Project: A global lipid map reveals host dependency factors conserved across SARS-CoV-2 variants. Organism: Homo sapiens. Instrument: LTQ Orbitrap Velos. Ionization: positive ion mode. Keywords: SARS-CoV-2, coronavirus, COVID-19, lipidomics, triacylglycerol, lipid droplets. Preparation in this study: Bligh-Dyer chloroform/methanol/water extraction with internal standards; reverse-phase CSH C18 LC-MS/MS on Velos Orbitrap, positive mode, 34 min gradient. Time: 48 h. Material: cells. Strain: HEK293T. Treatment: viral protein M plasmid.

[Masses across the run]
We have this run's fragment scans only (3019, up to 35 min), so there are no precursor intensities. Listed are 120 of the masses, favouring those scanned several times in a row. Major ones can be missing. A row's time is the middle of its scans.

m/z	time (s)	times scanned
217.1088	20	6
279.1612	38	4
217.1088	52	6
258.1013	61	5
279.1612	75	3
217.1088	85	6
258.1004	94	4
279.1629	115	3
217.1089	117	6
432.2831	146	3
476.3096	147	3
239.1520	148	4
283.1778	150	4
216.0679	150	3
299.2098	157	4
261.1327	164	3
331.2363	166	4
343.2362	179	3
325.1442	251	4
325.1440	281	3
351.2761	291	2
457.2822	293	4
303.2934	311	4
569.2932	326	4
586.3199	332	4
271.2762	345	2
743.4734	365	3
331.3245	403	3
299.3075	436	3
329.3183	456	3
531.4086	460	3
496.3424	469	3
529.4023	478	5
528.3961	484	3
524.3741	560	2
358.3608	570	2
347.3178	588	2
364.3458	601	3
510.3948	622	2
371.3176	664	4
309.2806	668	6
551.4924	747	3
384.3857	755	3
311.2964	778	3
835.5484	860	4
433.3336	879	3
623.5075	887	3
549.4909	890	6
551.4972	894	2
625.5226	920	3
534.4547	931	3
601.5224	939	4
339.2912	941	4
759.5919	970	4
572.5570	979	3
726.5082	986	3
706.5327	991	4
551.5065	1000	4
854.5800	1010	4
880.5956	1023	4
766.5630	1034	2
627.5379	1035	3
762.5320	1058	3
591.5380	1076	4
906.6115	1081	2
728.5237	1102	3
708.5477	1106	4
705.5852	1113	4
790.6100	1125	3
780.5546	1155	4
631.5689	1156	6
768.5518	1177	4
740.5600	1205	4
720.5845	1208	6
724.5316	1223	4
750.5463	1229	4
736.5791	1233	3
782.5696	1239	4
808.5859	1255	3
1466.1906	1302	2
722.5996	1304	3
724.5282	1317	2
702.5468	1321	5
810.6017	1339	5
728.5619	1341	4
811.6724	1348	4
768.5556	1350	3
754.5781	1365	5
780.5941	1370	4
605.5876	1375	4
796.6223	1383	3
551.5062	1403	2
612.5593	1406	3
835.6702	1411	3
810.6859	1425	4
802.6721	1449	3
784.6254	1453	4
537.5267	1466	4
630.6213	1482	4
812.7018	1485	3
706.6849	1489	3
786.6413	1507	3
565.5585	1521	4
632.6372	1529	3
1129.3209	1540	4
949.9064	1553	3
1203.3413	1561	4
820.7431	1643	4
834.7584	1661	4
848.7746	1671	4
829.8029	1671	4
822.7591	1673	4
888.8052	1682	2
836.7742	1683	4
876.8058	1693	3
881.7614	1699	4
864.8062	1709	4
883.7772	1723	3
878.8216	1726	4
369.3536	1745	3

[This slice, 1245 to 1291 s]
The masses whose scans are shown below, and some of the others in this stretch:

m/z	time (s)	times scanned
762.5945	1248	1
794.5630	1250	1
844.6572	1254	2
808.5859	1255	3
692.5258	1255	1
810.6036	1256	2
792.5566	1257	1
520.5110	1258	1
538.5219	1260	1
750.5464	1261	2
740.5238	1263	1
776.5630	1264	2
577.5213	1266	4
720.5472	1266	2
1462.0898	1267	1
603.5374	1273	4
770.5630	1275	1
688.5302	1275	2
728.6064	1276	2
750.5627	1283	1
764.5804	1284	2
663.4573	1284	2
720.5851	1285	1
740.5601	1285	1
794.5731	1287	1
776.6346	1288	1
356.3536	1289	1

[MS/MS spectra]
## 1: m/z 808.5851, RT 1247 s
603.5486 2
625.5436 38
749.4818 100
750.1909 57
Tentative composition C44H84NNaO8P+. A better scan would help confirm this. Some main peaks are unassigned, so the spectrum may be mixed.

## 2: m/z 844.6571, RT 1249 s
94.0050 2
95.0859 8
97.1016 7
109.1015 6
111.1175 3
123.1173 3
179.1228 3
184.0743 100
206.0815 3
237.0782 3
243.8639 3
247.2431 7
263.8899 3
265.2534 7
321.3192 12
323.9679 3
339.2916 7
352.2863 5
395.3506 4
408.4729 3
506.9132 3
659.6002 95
Low-mass fragments fit 109.1015 C8H13+, 97.1016 C7H13+, 95.0859 C7H11+.

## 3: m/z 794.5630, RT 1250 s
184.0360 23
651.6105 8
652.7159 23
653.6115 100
Tentative composition C45H79NO8P+. What was isolated is the M+2 isotope of that ion.

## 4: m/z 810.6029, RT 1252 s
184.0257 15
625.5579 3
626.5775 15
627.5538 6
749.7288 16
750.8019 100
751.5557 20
Tentative composition C46H85NO8P+. Some main peaks are unassigned, so the spectrum may be mixed.

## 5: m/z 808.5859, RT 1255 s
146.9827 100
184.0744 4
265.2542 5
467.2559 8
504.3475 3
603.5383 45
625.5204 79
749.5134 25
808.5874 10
The ion is C44H84NNaO8P+. Class: Glycerophospholipids.
Peak formulas, by exact mass:
808.5874 C44H84NNaO8P+ precursor
749.5134 C41H75NaO8P+ (C3H9N lost)
603.5383 C39H71O4+
467.2559 C23H41NaO6P+
265.2542 C18H33O+
146.9827 C2H5NaO4P+

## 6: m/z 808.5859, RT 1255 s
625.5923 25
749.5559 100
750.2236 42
The ion is C44H84NNaO8P+. A better scan would help confirm this. Some main peaks are unassigned, so the spectrum may be mixed.

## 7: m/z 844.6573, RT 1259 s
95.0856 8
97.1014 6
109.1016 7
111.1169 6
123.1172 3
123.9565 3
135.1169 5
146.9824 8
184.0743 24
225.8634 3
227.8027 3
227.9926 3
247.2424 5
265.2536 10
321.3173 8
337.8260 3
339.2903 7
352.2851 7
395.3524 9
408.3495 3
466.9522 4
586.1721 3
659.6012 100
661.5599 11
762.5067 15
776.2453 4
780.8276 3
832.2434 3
Low-mass fragments fit 111.1169 C8H15+, 109.1016 C8H13+, 97.1014 C7H13+, 95.0856 C7H11+.

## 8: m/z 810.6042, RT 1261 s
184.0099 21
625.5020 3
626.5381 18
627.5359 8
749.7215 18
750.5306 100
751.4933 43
Tentative composition C46H85NO8P+. Some main peaks are unassigned, so the spectrum may be mixed.

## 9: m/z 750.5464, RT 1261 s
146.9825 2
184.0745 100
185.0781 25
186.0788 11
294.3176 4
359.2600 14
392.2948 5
Tentative composition C43H77NO7P+. Class: Glycerophospholipids.
Peak formulas, by exact mass:
392.2948 C20H43NO4P+
359.2600 C23H35O3+
294.3176 C20H40N+
184.0745 C5H15NO4P+

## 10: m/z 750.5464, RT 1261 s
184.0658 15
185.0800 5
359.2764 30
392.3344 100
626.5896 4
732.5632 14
A weak lead: PE 38:4, C43H78NO8P, [M+H-H2O]+. A better scan would help confirm this.
Peak formulas, by exact mass:
626.5896 C42H76NO2+ (CHO5P lost)
392.3344 C28H42N+
359.2764 C27H35+

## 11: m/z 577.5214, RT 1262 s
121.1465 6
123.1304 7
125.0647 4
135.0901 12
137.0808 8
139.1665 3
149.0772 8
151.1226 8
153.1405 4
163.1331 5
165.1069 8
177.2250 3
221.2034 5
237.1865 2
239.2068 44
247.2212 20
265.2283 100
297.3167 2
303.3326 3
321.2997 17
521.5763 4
The ion is C37H69O4+. A better scan would help confirm this. Some main peaks are unassigned, so the spectrum may be mixed.

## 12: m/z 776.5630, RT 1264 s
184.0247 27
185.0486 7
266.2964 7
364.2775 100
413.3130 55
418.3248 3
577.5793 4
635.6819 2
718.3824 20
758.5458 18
Tentative composition C45H79NO7P+. A better scan would help confirm this.

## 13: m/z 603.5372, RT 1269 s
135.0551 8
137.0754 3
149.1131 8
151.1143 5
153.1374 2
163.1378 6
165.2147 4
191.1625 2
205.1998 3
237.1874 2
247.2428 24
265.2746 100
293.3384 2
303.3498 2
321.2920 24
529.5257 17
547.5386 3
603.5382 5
The ion is C39H71O4+. A better scan would help confirm this. Some main peaks are unassigned, so the spectrum may be mixed.

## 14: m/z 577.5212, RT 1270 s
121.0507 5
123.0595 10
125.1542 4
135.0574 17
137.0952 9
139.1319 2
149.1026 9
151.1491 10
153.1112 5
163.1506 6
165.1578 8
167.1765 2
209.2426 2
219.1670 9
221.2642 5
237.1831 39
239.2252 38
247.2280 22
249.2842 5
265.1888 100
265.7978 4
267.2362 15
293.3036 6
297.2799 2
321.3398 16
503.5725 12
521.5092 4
The ion is C37H69O4+. A better scan would help confirm this. Some main peaks are unassigned, so the spectrum may be mixed.

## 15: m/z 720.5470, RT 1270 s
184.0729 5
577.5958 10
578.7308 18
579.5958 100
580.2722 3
Tentative composition C39H77NO8P+. What was isolated is the M+2 isotope of that ion.

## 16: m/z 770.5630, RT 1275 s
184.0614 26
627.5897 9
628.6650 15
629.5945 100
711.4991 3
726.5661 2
Tentative composition C43H79NO8P+. What was isolated is the M+2 isotope of that ion.

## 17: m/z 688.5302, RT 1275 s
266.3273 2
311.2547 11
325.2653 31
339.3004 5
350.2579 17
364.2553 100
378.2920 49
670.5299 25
Tentative composition C38H75NO7P+. A better scan would help confirm this.

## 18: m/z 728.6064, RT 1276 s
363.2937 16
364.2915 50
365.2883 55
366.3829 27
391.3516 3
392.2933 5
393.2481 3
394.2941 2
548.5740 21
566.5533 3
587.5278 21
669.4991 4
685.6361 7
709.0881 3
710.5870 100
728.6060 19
Tentative composition C42H82NO8+.

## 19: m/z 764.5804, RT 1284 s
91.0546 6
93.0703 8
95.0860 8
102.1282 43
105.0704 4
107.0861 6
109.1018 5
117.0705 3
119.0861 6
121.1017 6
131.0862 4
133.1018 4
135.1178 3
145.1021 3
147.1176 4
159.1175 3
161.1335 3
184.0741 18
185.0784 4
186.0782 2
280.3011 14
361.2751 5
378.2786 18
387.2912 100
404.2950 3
Low-mass fragments fit 121.1017 C9H13+, 119.0861 C9H11+, 109.1018 C8H13+, 107.0861 C8H11+, 102.1282 C6H16N+, 95.0860 C7H11+, 93.0703 C7H9+, 91.0546 C7H7+.

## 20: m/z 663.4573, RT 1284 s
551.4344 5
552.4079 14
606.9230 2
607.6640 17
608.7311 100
The ion is C42H64O4P+. A better scan would help confirm this. Some main peaks are unassigned, so the spectrum may be mixed.

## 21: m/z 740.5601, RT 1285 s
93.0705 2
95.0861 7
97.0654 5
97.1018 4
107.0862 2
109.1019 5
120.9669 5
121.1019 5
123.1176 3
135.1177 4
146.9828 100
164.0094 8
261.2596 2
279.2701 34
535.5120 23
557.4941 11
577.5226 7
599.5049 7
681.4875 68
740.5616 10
Ion C40H80NNaO7P+, likely [M+Na]+ of C40H80NO7P; structure open.
Peak formulas, by exact mass:
740.5616 C40H80NNaO7P+ precursor
681.4875 C37H71NaO7P+ (C3H9N lost)
577.5226 C37H69O4+
535.5120 C35H67O3+
279.2701 C19H35O+
164.0094 C2H8NNaO4P+
146.9828 C2H5NaO4P+
135.1177 C10H15+
121.1019 C9H13+
109.1019 C8H13+
97.0654 C6H9O+
95.0861 C7H11+

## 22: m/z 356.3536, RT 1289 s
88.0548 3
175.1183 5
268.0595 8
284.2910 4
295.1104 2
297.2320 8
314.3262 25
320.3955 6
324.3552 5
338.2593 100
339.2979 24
Tentative composition C22H46NO2+. Some main peaks are unassigned, so the spectrum may be mixed.

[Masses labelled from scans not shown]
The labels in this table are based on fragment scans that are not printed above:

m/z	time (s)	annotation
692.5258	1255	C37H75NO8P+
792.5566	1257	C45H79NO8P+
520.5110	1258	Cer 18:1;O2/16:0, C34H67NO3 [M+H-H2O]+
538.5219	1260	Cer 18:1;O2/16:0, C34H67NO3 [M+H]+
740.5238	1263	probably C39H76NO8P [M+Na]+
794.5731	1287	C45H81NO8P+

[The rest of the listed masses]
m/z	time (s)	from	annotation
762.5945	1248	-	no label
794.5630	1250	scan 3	perhaps an isotope peak of C45H79NO8P+
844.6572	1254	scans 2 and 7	no label
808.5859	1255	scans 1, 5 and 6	tentatively C44H84NNaO8P+ (the spectrum may be mixed)
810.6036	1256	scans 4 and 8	tentatively C46H85NO8P+ (the spectrum may be mixed)
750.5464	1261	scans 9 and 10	tentatively PE 38:4, C43H78NO8P [M+H-H2O]+
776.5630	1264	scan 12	tentatively C45H79NO7P+
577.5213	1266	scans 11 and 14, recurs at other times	probably C37H69O4+ (the spectrum may be mixed) (perhaps background, or a peak's tail)
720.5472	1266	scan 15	perhaps an isotope peak of C39H77NO8P+
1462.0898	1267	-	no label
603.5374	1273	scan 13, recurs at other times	probably C39H71O4+ (the spectrum may be mixed) (perhaps background, or a peak's tail)
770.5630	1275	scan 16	perhaps an isotope peak of C43H79NO8P+
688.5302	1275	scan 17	tentatively C38H75NO7P+
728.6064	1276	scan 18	tentatively C42H82NO8+
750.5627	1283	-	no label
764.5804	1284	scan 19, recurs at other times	no label (perhaps background, or a peak's tail)
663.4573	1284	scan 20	probably C42H64O4P+ (the spectrum may be mixed)
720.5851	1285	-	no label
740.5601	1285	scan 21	probably C40H80NO7P [M+Na]+
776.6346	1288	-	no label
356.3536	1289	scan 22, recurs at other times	tentatively C22H46NO2+ (the spectrum may be mixed) (perhaps background, or a peak's tail)